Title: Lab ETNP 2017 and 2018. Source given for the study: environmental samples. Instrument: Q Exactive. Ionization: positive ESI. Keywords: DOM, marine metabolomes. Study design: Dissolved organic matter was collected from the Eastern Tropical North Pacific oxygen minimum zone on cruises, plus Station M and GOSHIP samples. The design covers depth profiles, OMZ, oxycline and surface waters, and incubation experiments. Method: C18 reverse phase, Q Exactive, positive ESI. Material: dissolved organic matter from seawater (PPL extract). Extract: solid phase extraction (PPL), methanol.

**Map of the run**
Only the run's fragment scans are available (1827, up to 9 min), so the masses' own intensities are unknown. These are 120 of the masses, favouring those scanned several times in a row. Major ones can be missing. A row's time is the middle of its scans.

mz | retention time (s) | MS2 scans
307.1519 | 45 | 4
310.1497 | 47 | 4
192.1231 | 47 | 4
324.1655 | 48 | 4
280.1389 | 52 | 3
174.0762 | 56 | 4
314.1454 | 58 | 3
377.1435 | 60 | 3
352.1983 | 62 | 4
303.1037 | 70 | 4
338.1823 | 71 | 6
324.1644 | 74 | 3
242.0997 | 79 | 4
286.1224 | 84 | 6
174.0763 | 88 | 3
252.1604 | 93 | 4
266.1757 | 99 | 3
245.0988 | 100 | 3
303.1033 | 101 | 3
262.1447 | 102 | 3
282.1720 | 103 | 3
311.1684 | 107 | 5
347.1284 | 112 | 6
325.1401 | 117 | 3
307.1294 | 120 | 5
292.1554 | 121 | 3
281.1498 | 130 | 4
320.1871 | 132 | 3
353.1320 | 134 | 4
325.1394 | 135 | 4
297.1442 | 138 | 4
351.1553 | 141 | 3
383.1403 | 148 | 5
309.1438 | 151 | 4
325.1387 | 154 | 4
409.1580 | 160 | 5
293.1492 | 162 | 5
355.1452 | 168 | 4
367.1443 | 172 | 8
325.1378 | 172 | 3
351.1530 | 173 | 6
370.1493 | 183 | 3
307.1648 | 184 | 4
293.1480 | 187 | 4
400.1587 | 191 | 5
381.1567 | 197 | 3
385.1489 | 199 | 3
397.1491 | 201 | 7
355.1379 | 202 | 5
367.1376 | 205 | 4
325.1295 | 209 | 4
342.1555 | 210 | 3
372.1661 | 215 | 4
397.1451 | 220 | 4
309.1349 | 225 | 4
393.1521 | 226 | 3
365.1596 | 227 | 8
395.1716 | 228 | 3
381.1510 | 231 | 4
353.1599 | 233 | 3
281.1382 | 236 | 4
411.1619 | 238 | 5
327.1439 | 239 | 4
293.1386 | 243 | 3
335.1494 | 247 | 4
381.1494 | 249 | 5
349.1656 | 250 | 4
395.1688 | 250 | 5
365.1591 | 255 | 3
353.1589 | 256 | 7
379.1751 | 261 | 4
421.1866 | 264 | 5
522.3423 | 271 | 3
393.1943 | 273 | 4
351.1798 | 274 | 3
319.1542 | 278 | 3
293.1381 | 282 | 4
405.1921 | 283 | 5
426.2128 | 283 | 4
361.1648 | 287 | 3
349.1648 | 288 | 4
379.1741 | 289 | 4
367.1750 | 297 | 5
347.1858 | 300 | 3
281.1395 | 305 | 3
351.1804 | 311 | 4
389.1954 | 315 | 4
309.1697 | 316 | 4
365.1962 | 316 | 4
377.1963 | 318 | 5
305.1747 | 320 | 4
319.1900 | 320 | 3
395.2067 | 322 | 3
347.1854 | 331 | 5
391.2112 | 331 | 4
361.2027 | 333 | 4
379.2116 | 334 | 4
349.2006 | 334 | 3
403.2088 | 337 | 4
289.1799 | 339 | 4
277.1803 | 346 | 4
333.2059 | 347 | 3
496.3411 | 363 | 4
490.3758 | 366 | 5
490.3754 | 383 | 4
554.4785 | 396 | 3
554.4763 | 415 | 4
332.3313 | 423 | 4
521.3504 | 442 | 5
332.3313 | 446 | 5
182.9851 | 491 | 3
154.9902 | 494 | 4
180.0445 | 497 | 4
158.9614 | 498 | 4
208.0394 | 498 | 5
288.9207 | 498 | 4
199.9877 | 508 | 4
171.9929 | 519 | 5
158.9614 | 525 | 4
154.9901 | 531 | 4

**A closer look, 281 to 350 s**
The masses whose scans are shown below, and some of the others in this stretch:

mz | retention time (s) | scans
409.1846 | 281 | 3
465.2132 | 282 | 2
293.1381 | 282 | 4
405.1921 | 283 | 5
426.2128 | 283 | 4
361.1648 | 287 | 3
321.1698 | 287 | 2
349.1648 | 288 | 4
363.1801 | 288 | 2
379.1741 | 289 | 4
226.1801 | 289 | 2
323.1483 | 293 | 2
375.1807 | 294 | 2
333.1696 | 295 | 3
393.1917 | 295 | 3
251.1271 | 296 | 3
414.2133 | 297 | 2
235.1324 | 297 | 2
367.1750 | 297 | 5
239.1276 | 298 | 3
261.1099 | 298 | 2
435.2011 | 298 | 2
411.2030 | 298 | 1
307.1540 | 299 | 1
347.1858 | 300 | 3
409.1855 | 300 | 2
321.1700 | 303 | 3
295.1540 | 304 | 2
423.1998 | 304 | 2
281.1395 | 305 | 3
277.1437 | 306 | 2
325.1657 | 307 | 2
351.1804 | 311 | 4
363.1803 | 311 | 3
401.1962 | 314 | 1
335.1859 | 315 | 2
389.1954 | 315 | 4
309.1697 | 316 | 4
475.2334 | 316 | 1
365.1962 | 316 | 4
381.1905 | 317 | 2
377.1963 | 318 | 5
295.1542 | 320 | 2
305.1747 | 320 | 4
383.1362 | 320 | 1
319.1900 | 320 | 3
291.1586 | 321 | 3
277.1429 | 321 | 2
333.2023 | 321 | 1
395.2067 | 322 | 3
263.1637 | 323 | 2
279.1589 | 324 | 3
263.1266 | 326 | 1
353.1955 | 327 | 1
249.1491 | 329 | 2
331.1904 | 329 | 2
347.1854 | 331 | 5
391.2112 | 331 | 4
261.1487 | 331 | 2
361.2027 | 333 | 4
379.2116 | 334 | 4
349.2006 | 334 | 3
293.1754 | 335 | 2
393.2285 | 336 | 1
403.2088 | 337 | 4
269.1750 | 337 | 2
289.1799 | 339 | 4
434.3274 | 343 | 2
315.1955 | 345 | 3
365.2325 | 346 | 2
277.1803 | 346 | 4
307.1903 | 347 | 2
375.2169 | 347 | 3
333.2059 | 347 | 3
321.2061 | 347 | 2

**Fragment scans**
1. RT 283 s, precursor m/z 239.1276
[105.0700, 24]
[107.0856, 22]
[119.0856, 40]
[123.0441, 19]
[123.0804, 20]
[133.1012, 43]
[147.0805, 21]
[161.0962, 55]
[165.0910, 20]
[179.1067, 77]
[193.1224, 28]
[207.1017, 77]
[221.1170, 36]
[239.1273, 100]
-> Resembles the [M+H-H2O]+ spectrum of artemisinin (CC1CCC2C(C)C(=O)OC3OC4(C)CCC1C32OO4, m/z 265.1434); the precursor differs by -C2H2. Ion formula C13H19O4+. Treat the relationship as a lead only.
Annotated peaks:
- 239.1273 precursor
- 221.1170 C13H17O3+ (loss of H2O)
- 207.1017 C12H15O3+ (loss of CH4O)
- 193.1224 C12H17O2+ (loss of CH2O2)
- 179.1067 C11H15O2+ (loss of C2H4O2)
- 165.0910 C10H13O2+ (loss of C3H6O2)
- 161.0962 C11H13O+ (loss of C2H6O3)
- 147.0805 C10H11O+ (loss of C3H8O3)
- 123.0804 C8H11O+
- 119.0856 C9H11+
- 107.0856 C8H11+
- 105.0700 C8H9+

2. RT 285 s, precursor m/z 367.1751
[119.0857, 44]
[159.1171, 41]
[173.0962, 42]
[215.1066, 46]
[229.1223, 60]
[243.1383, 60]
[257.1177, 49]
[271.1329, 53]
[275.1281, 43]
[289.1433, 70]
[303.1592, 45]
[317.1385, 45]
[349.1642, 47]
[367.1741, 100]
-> The ion is C19H27O7+. Confidence 1.00.
Annotated peaks:
- 367.1741 precursor
- 349.1642 C19H25O6+ (loss of H2O)
- 317.1385 C18H21O5+
- 303.1592 C18H23O4+ (loss of CH2O2 + H2O)
- 289.1433 C17H21O4+ (loss of C2H6O3)
- 275.1281 C16H19O4+ (loss of C3H8O3)
- 271.1329 C17H19O3+
- 257.1177 C16H17O3+
- 243.1383 C16H19O2+
- 229.1223 C15H17O2+
- 215.1066 C14H15O2+
- 173.0962 C12H13O+
- 159.1171 C12H15+
- 119.0857 C9H11+

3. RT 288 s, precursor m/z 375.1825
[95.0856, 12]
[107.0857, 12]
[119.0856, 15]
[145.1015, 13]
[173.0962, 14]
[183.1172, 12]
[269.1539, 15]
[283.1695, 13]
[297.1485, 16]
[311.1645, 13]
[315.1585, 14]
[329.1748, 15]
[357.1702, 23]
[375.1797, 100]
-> The ion is C21H27O6+. Confidence 1.00.
Annotated peaks:
- 375.1797 precursor
- 357.1702 C21H25O5+ (loss of H2O)
- 329.1748 C20H25O4+ (loss of CH2O2)
- 315.1585 C19H23O4+ (loss of C2H4O2)
- 311.1645 C20H23O3+ (loss of CH2O2 + H2O)
- 297.1485 C19H21O3+ (loss of C2H6O3)
- 283.1695 C19H23O2+ (loss of C2H4O4)
- 269.1539 C18H21O2+
- 183.1172 C14H15+
- 173.0962 C12H13O+
- 119.0856 C9H11+
- 107.0857 C8H11+
- 95.0856 C7H11+

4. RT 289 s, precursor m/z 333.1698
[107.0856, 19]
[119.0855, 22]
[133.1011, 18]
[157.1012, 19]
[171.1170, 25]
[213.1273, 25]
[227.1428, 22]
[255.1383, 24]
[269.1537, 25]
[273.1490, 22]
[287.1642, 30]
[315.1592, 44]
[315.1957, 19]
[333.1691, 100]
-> The ion is C19H25O5+. Confidence 1.00.
Annotated peaks:
- 333.1691 precursor
- 315.1592 C19H23O4+ (loss of H2O)
- 287.1642 C18H23O3+ (loss of CH2O2)
- 273.1490 C17H21O3+ (loss of C2H4O2)
- 269.1537 C18H21O2+ (loss of CH2O2 + H2O)
- 255.1383 C17H19O2+ (loss of C2H6O3)
- 227.1428 C16H19O+
- 213.1273 C15H17O+
- 171.1170 C13H15+
- 157.1012 C12H13+
- 119.0855 C9H11+
- 107.0856 C8H11+

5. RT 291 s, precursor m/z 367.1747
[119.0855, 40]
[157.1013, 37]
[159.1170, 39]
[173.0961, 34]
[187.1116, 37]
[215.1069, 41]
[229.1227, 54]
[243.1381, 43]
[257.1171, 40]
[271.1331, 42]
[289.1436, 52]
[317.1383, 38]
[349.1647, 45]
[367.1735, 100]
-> The ion is C19H27O7+. Confidence 1.00.
Annotated peaks:
- 367.1735 precursor
- 349.1647 C19H25O6+ (loss of H2O)
- 317.1383 C18H21O5+
- 289.1436 C17H21O4+ (loss of C2H6O3)
- 271.1331 C17H19O3+
- 257.1171 C16H17O3+
- 243.1381 C16H19O2+
- 229.1227 C15H17O2+
- 215.1069 C14H15O2+
- 187.1116 C13H15O+
- 173.0961 C12H13O+
- 159.1170 C12H15+
- 157.1013 C12H13+
- 119.0855 C9H11+

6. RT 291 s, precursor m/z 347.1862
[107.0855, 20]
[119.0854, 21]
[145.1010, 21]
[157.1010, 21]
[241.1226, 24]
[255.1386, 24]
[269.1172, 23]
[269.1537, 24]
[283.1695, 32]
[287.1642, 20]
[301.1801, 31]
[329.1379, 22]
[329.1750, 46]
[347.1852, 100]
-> The ion is C20H27O5+. Confidence 1.00.
Annotated peaks:
- 347.1852 precursor
- 329.1750 C20H25O4+ (loss of H2O)
- 301.1801 C19H25O3+ (loss of CH2O2)
- 287.1642 C18H23O3+ (loss of C2H4O2)
- 283.1695 C19H23O2+ (loss of CH2O2 + H2O)
- 269.1537 C18H21O2+ (loss of C2H6O3)
- 269.1172 C17H17O3+
- 255.1386 C17H19O2+ (loss of C3H8O3)
- 241.1226 C16H17O2+
- 157.1010 C12H13+
- 119.0854 C9H11+
- 107.0855 C8H11+

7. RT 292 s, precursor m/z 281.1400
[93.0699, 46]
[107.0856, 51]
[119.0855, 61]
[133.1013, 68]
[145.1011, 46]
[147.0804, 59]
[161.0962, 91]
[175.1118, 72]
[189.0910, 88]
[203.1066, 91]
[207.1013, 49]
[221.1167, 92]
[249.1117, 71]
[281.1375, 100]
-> The ion is C15H21O5+. Confidence 1.00.
Annotated peaks:
- 281.1375 precursor
- 249.1117 C14H17O4+ (loss of CH4O)
- 221.1167 C13H17O3+ (loss of C2H4O2)
- 207.1013 C12H15O3+ (loss of C3H6O2)
- 203.1066 C13H15O2+ (loss of C2H6O3)
- 189.0910 C12H13O2+ (loss of C3H8O3)
- 175.1118 C12H15O+
- 161.0962 C11H13O+
- 147.0804 C10H11O+
- 119.0855 C9H11+
- 107.0856 C8H11+
- 93.0699 C7H9+

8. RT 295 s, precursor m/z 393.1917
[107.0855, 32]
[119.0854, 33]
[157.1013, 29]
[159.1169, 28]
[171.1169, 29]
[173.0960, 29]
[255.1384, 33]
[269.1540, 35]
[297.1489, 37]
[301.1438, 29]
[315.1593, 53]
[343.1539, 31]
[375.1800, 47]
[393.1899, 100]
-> C21H29O7+; most likely C21H28O7 as [M+H]+. No structure assigned. Confidence 0.75.
Annotated peaks:
- 393.1899 precursor
- 375.1800 C21H27O6+ (loss of H2O)
- 343.1539 C20H23O5+
- 315.1593 C19H23O4+ (loss of C2H6O3)
- 301.1438 C18H21O4+ (loss of C3H8O3)
- 297.1489 C19H21O3+
- 269.1540 C18H21O2+
- 255.1384 C17H19O2+
- 173.0960 C12H13O+
- 171.1169 C13H15+
- 159.1169 C12H15+
- 157.1013 C12H13+
- 119.0854 C9H11+
- 107.0855 C8H11+

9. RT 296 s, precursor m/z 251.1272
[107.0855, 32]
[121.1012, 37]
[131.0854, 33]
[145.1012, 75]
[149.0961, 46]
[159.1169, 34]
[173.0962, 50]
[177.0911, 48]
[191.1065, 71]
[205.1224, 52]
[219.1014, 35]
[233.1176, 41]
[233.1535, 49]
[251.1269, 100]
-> Level 3: related to the [M+H]+ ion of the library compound, CC(C(=O)O)=C1CCC2(C)CCC(=O)C(C)C2C1=O, with -CH2 (-14.0157 Da). Likely C14H18O4, observed as [M+H]+. The scaffold is a hypothesis.
Annotated peaks:
- 251.1269 precursor
- 233.1176 C14H17O3+ (loss of H2O)
- 205.1224 C13H17O2+ (loss of CH2O2)
- 191.1065 C12H15O2+ (loss of C2H4O2)
- 177.0911 C11H13O2+ (loss of C3H6O2)
- 173.0962 C12H13O+ (loss of C2H6O3)
- 159.1169 C12H15+ (loss of C2H4O4)
- 149.0961 C10H13O+
- 131.0854 C10H11+
- 121.1012 C9H13+
- 107.0855 C8H11+

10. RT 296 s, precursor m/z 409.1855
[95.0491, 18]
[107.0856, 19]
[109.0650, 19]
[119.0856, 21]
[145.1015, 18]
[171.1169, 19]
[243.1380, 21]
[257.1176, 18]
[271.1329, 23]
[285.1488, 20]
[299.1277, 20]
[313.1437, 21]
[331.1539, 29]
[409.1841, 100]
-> C21H29O8+; most likely C21H28O8 as [M+H]+. No structure assigned. Confidence 0.96.
Annotated peaks:
- 409.1841 precursor
- 331.1539 C19H23O5+ (loss of C2H6O3)
- 313.1437 C19H21O4+
- 299.1277 C18H19O4+
- 285.1488 C18H21O3+
- 271.1329 C17H19O3+
- 257.1176 C16H17O3+
- 243.1380 C16H19O2+
- 171.1169 C13H15+
- 119.0856 C9H11+
- 109.0650 C7H9O+
- 107.0856 C8H11+
- 95.0491 C6H7O+

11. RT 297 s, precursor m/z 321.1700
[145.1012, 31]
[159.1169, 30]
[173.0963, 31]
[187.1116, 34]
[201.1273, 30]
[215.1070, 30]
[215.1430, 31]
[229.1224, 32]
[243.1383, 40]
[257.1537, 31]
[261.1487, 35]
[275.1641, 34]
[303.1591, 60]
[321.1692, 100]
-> The ion is C18H25O5+. Confidence 1.00.
Annotated peaks:
- 321.1692 precursor
- 303.1591 C18H23O4+ (loss of H2O)
- 275.1641 C17H23O3+ (loss of CH2O2)
- 261.1487 C16H21O3+ (loss of C2H4O2)
- 257.1537 C17H21O2+ (loss of CH2O2 + H2O)
- 243.1383 C16H19O2+ (loss of C2H6O3)
- 229.1224 C15H17O2+ (loss of C3H8O3)
- 215.1430 C15H19O+
- 215.1070 C14H15O2+
- 201.1273 C14H17O+
- 187.1116 C13H15O+
- 173.0963 C12H13O+
- 159.1169 C12H15+

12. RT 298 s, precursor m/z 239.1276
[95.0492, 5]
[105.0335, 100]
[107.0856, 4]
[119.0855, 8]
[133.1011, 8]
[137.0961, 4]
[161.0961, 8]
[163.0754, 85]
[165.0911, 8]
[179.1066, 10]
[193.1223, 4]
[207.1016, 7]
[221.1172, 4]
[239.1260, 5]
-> C13H19O4+; most likely C13H18O4 as [M+H]+. No structure assigned. Confidence 0.94. Class: Benzene and substituted derivatives.
Annotated peaks:
- 239.1260 precursor
- 221.1172 C13H17O3+ (loss of H2O)
- 207.1016 C12H15O3+ (loss of CH4O)
- 193.1223 C12H17O2+ (loss of CH2O2)
- 179.1066 C11H15O2+ (loss of C2H4O2)
- 165.0911 C10H13O2+ (loss of C3H6O2)
- 163.0754 C10H11O2+ (loss of C3H8O2)
- 161.0961 C11H13O+ (loss of C2H6O3)
- 137.0961 C9H13O+
- 119.0855 C9H11+
- 105.0335 C7H5O+
- 95.0492 C6H7O+

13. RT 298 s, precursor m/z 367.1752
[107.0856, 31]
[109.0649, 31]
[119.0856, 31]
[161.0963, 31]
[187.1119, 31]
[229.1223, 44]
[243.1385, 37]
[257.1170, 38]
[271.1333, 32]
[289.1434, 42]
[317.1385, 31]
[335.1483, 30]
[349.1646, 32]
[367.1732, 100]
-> The ion is C19H27O7+. Confidence 1.00.
Annotated peaks:
- 367.1732 precursor
- 349.1646 C19H25O6+ (loss of H2O)
- 335.1483 C18H23O6+ (loss of CH4O)
- 317.1385 C18H21O5+
- 289.1434 C17H21O4+ (loss of C2H6O3)
- 271.1333 C17H19O3+
- 257.1170 C16H17O3+
- 243.1385 C16H19O2+
- 229.1223 C15H17O2+
- 187.1119 C13H15O+
- 161.0963 C11H13O+
- 119.0856 C9H11+
- 109.0649 C7H9O+
- 107.0856 C8H11+

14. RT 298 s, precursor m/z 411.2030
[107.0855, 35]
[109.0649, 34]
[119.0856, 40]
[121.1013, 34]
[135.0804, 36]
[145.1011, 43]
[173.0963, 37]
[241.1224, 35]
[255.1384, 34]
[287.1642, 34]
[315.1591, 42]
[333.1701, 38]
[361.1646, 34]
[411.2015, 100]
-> Ion formula probably C21H31O8+. This ion alone may not settle the call. Confidence 0.62.
Annotated peaks:
- 411.2015 precursor
- 361.1646 C20H25O6+
- 333.1701 C19H25O5+ (loss of C2H6O3)
- 315.1591 C19H23O4+
- 287.1642 C18H23O3+
- 173.0963 C12H13O+
- 135.0804 C9H11O+
- 121.1013 C9H13+
- 119.0856 C9H11+
- 109.0649 C7H9O+
- 107.0855 C8H11+

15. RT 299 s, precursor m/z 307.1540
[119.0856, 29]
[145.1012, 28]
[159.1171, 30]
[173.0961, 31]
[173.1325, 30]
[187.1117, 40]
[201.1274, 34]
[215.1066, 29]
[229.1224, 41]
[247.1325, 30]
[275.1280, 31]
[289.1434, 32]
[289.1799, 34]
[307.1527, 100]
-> The ion is C17H23O5+. Confidence 0.99.
Annotated peaks:
- 307.1527 precursor
- 289.1434 C17H21O4+ (loss of H2O)
- 275.1280 C16H19O4+ (loss of CH4O)
- 247.1325 C15H19O3+ (loss of C2H4O2)
- 229.1224 C15H17O2+ (loss of C2H6O3)
- 215.1066 C14H15O2+ (loss of C3H8O3)
- 201.1274 C14H17O+
- 187.1117 C13H15O+
- 173.1325 C13H17+
- 173.0961 C12H13O+
- 159.1171 C12H15+
- 119.0856 C9H11+

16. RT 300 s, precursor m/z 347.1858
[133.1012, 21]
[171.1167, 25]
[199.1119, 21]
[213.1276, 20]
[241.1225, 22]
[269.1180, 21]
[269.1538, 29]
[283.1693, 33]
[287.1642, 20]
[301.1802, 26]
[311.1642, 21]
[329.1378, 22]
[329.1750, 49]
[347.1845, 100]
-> The ion is C20H27O5+. Confidence 0.99.
Annotated peaks:
- 347.1845 precursor
- 329.1750 C20H25O4+ (loss of H2O)
- 311.1642 C20H23O3+ (loss of 2 H2O)
- 301.1802 C19H25O3+ (loss of CH2O2)
- 287.1642 C18H23O3+ (loss of C2H4O2)
- 283.1693 C19H23O2+ (loss of CH2O2 + H2O)
- 269.1538 C18H21O2+ (loss of C2H6O3)
- 269.1180 C17H17O3+
- 241.1225 C16H17O2+
- 213.1276 C15H17O+
- 199.1119 C14H15O+
- 171.1167 C13H15+

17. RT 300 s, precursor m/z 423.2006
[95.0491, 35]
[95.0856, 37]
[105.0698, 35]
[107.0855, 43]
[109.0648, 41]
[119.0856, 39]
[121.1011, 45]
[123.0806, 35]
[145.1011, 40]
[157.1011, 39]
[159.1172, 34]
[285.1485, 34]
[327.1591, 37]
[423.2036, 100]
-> The ion is C22H31O8+. Confidence 1.00.
Annotated peaks:
- 423.2036 precursor
- 327.1591 C20H23O4+
- 285.1485 C18H21O3+
- 159.1172 C12H15+
- 157.1011 C12H13+
- 123.0806 C8H11O+
- 121.1011 C9H13+
- 119.0856 C9H11+
- 109.0648 C7H9O+
- 107.0855 C8H11+
- 105.0698 C8H9+
- 95.0856 C7H11+
- 95.0491 C6H7O+

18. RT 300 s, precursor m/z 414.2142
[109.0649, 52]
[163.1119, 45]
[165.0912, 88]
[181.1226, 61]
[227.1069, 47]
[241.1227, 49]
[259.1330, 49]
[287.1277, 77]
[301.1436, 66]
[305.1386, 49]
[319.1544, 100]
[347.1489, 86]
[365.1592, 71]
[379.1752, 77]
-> C20H32NO8+; most likely C20H28O8 as [M+NH4]+. No structure assigned. Confidence 0.98.
Annotated peaks:
- 379.1752 C20H27O7+ (loss of H2O + NH3)
- 365.1592 C19H25O7+
- 347.1489 C19H23O6+
- 319.1544 C18H23O5+
- 305.1386 C17H21O5+
- 301.1436 C18H21O4+
- 287.1277 C17H19O4+
- 227.1069 C15H15O2+
- 181.1226 C11H17O2+
- 165.0912 C10H13O2+
- 163.1119 C11H15O+
- 109.0649 C7H9O+

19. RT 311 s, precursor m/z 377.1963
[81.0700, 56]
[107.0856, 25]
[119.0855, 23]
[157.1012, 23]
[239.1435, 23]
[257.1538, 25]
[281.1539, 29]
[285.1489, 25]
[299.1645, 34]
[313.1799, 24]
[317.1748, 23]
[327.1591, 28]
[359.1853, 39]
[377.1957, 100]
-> The ion is C21H29O6+. Confidence 1.00.
Annotated peaks:
- 377.1957 precursor
- 359.1853 C21H27O5+ (loss of H2O)
- 327.1591 C20H23O4+
- 317.1748 C19H25O4+ (loss of C2H4O2)
- 313.1799 C20H25O3+ (loss of CH2O2 + H2O)
- 299.1645 C19H23O3+ (loss of C2H6O3)
- 285.1489 C18H21O3+ (loss of C3H8O3)
- 281.1539 C19H21O2+
- 257.1538 C17H21O2+
- 239.1435 C17H19O+
- 157.1012 C12H13+
- 119.0855 C9H11+
- 107.0856 C8H11+
- 81.0700 C6H9+

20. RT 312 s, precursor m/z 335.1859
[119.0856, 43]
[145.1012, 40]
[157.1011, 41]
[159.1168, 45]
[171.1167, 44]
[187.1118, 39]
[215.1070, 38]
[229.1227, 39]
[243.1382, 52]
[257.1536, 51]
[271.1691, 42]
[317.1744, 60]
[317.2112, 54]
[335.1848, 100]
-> The ion is C19H27O5+. Confidence 1.00.
Annotated peaks:
- 335.1848 precursor
- 317.1744 C19H25O4+ (loss of H2O)
- 271.1691 C18H23O2+ (loss of CH2O2 + H2O)
- 257.1536 C17H21O2+ (loss of C2H6O3)
- 243.1382 C16H19O2+ (loss of C3H8O3)
- 229.1227 C15H17O2+
- 215.1070 C14H15O2+
- 187.1118 C13H15O+
- 171.1167 C13H15+
- 159.1168 C12H15+
- 157.1011 C12H13+
- 119.0856 C9H11+

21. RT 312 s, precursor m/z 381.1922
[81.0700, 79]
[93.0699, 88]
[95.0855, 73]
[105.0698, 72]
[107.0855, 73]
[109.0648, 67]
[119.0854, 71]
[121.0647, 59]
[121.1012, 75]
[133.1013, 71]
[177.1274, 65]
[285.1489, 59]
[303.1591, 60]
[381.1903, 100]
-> C20H29O7+; most likely C20H28O7 as [M+H]+. No structure assigned. Confidence 0.93.
Annotated peaks:
- 381.1903 precursor
- 303.1591 C18H23O4+ (loss of C2H6O3)
- 285.1489 C18H21O3+
- 177.1274 C12H17O+
- 121.1012 C9H13+
- 121.0647 C8H9O+
- 119.0854 C9H11+
- 109.0648 C7H9O+
- 107.0855 C8H11+
- 105.0698 C8H9+
- 95.0855 C7H11+
- 93.0699 C7H9+
- 81.0700 C6H9+

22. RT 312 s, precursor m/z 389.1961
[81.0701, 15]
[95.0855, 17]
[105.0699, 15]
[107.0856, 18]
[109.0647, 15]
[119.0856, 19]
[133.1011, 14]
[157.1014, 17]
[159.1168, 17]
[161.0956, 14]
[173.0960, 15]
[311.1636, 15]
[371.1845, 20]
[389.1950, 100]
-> The ion is C22H29O6+. Confidence 1.00.
Annotated peaks:
- 389.1950 precursor
- 371.1845 C22H27O5+ (loss of H2O)
- 311.1636 C20H23O3+ (loss of C2H6O3)
- 173.0960 C12H13O+
- 161.0956 C11H13O+
- 159.1168 C12H15+
- 157.1014 C12H13+
- 119.0856 C9H11+
- 109.0647 C7H9O+
- 107.0856 C8H11+
- 105.0699 C8H9+
- 95.0855 C7H11+
- 81.0701 C6H9+

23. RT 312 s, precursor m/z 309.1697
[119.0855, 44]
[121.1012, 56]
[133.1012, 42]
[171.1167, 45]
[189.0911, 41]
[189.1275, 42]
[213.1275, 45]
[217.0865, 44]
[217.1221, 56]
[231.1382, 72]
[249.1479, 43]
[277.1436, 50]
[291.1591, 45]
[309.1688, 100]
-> The ion is C17H25O5+. Confidence 1.00.
Annotated peaks:
- 309.1688 precursor
- 291.1591 C17H23O4+ (loss of H2O)
- 277.1436 C16H21O4+ (loss of CH4O)
- 249.1479 C15H21O3+ (loss of C2H4O2)
- 231.1382 C15H19O2+ (loss of C2H6O3)
- 217.1221 C14H17O2+ (loss of C3H8O3)
- 213.1275 C15H17O+
- 189.1275 C13H17O+
- 189.0911 C12H13O2+
- 171.1167 C13H15+
- 121.1012 C9H13+
- 119.0855 C9H11+

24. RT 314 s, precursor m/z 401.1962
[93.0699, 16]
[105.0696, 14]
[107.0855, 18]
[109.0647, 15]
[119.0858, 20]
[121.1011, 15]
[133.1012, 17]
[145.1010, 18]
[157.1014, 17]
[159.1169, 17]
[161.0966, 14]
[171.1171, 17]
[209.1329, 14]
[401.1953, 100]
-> The ion is C23H29O6+. Confidence 1.00.
Annotated peaks:
- 401.1953 precursor
- 209.1329 C16H17+
- 171.1171 C13H15+
- 161.0966 C11H13O+
- 159.1169 C12H15+
- 157.1014 C12H13+
- 121.1011 C9H13+
- 119.0858 C9H11+
- 109.0647 C7H9O+
- 107.0855 C8H11+
- 105.0696 C8H9+
- 93.0699 C7H9+

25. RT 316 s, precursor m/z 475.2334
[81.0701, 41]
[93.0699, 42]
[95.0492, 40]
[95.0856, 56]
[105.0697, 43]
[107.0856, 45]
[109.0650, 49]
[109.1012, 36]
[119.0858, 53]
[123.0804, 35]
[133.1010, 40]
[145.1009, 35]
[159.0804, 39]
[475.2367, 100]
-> The ion is C26H35O8+. Confidence 1.00.
Annotated peaks:
- 475.2367 precursor
- 159.0804 C11H11O+
- 123.0804 C8H11O+
- 119.0858 C9H11+
- 109.1012 C8H13+
- 109.0650 C7H9O+
- 107.0856 C8H11+
- 105.0697 C8H9+
- 95.0856 C7H11+
- 95.0492 C6H7O+
- 93.0699 C7H9+
- 81.0701 C6H9+

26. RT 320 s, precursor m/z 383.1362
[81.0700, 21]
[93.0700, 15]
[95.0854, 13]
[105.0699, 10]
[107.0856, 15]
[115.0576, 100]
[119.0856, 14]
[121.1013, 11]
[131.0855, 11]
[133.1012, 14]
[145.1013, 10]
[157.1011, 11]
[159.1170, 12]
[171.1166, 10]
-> Low-mass fragments fit 171.1166 C13H15+, 159.1170 C12H15+, 157.1011 C12H13+, 131.0855 C10H11+, 121.1013 C9H13+, 119.0856 C9H11+, 107.0856 C8H11+, 105.0699 C8H9+, 95.0854 C7H11+, 93.0700 C7H9+, 81.0700 C6H9+.

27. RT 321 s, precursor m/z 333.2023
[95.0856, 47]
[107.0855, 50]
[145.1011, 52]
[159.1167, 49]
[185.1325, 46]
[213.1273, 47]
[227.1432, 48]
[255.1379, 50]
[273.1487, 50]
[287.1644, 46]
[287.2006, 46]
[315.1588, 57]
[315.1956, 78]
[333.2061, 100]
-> Reads as calcium adduct ion (CaC15H35NO2S+). Confidence 0.52.

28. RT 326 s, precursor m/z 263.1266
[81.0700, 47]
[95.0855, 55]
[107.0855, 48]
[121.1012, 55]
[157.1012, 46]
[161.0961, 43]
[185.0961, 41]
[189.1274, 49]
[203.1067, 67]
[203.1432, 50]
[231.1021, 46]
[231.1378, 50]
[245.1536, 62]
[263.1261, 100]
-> Precursor loses C2H4O2 to 203.1067, C2H2O3 to 189.1274. Low-mass fragments fit 157.1012 C12H13+, 121.1012 C9H13+, 107.0855 C8H11+, 95.0855 C7H11+, 81.0700 C6H9+.

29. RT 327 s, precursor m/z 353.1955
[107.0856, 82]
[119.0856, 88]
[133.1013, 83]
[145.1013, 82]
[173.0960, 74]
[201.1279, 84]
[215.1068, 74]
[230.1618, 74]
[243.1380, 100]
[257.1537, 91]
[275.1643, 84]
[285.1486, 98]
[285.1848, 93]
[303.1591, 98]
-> The ion is C19H29O6+. Confidence 1.00.
Annotated peaks:
- 303.1591 C18H23O4+
- 285.1486 C18H21O3+
- 275.1643 C17H23O3+ (loss of C2H6O3)
- 257.1537 C17H21O2+
- 243.1380 C16H19O2+
- 201.1279 C14H17O+
- 173.0960 C12H13O+
- 119.0856 C9H11+
- 107.0856 C8H11+

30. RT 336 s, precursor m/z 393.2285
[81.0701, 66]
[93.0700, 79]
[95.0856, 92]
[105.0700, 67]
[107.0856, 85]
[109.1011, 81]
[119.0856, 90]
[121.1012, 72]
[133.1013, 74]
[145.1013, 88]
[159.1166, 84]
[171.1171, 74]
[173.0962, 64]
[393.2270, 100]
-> C22H33O6+; most likely C22H32O6 as [M+H]+. No structure assigned. Confidence 0.92.
Annotated peaks:
- 393.2270 precursor
- 173.0962 C12H13O+
- 171.1171 C13H15+
- 159.1166 C12H15+
- 121.1012 C9H13+
- 119.0856 C9H11+
- 109.1011 C8H13+
- 107.0856 C8H11+
- 105.0700 C8H9+
- 95.0856 C7H11+
- 93.0700 C7H9+
- 81.0701 C6H9+

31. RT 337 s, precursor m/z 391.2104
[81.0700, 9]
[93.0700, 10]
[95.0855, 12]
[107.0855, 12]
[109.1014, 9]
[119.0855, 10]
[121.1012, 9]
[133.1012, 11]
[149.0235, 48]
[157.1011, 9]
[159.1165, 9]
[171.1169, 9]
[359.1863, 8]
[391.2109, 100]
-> C22H31O6+; most likely C22H30O6 as [M+H]+. No structure assigned. Confidence 0.85.
Annotated peaks:
- 391.2109 precursor
- 359.1863 C21H27O5+ (loss of CH4O)
- 171.1169 C13H15+
- 159.1165 C12H15+
- 157.1011 C12H13+
- 149.0235 C8H5O3+
- 121.1012 C9H13+
- 119.0855 C9H11+
- 109.1014 C8H13+
- 107.0855 C8H11+
- 95.0855 C7H11+
- 93.0700 C7H9+
- 81.0700 C6H9+

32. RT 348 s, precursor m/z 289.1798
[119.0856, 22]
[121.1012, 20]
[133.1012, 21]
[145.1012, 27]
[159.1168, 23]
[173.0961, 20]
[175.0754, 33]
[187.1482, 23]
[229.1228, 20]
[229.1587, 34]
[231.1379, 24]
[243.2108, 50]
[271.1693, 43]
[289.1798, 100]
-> The ion is C18H25O3+. Confidence 1.00.
Annotated peaks:
- 289.1798 precursor
- 271.1693 C18H23O2+ (loss of H2O)
- 231.1379 C15H19O2+ (loss of C3H6O)
- 229.1587 C16H21O+ (loss of C2H4O2)
- 229.1228 C15H17O2+ (loss of C3H8O)
- 187.1482 C14H19+
- 175.0754 C11H11O2+
- 173.0961 C12H13O+
- 159.1168 C12H15+
- 121.1012 C9H13+
- 119.0856 C9H11+

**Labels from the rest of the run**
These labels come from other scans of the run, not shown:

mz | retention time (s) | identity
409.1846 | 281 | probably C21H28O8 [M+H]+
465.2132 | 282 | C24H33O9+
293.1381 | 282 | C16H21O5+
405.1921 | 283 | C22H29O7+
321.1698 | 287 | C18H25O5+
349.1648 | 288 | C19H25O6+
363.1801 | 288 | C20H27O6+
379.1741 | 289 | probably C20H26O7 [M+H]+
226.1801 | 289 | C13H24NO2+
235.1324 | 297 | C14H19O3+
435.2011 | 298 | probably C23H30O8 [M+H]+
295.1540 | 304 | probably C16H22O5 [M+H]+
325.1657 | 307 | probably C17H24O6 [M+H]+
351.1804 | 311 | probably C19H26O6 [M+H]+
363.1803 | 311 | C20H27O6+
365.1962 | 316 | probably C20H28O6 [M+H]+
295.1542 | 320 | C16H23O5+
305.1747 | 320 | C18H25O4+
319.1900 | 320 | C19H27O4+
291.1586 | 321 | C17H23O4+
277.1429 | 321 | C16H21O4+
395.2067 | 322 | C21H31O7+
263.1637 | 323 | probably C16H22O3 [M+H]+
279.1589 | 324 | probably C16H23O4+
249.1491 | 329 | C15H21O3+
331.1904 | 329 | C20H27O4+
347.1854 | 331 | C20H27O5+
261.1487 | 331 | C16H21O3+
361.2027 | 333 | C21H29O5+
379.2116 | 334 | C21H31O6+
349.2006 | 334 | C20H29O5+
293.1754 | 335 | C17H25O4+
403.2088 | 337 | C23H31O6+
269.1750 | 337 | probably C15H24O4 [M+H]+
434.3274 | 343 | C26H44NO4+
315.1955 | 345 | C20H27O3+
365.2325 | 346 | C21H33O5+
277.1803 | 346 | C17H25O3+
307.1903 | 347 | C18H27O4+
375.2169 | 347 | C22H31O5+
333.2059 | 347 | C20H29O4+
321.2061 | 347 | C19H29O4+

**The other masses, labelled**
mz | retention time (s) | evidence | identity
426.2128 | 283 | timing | probably [M+NH4]+ of the molecule that gives 409.1846 (C21H28O8)
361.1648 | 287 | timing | probably [M+H-H2O]+ of the molecule that gives 379.1741 (C20H26O7)
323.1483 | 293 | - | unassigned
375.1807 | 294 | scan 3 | C21H27O6+
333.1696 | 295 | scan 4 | C19H25O5+
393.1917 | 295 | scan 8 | probably C21H28O7 [M+H]+
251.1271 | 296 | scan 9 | probably C14H18O4 [M+H]+
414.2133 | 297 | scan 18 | probably C20H28O8 [M+NH4]+
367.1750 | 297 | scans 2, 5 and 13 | C19H27O7+
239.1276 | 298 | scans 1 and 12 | probably C13H18O4 [M+H]+
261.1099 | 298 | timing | probably [M+Na]+ of the molecule that gives 239.1276 (C13H18O4)
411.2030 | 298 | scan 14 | tentatively C21H31O8+
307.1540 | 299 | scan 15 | C17H23O5+
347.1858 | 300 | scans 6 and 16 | C20H27O5+
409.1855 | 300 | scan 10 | probably C21H28O8 [M+H]+
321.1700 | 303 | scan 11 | C18H25O5+
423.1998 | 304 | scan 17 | C22H31O8+
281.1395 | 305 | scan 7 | C15H21O5+
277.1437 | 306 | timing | probably [M+H-H2O]+ of the molecule that gives 295.1540 (C16H22O5)
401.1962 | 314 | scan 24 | C23H29O6+
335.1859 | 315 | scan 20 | C19H27O5+
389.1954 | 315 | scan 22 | C22H29O6+
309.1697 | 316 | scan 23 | C17H25O5+
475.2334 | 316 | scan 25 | C26H35O8+
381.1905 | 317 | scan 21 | probably C20H28O7 [M+H]+
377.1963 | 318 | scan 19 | C21H29O6+
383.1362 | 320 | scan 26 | unassigned
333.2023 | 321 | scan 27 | probably a calcium adduct ion
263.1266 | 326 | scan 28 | unassigned
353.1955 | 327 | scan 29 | C19H29O6+
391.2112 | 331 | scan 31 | probably C22H30O6 [M+H]+
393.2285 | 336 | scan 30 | probably C22H32O6 [M+H]+
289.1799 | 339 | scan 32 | C18H25O3+

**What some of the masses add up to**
- At 281 s, 2 masses probably come from one molecule, C21H28O8: 409.1846 [M+H]+ and 426.2128 [M+NH4]+.
- At 289 s, 2 masses probably come from one molecule, C20H26O7: 379.1741 [M+H]+ and 361.1648 [M+H-H2O]+.
- At 298 s, 2 masses probably come from one molecule, C13H18O4: 239.1276 [M+H]+ and 261.1099 [M+Na]+.
- At 304 s, 2 masses probably come from one molecule, C16H22O5: 295.1540 [M+H]+ and 277.1437 [M+H-H2O]+.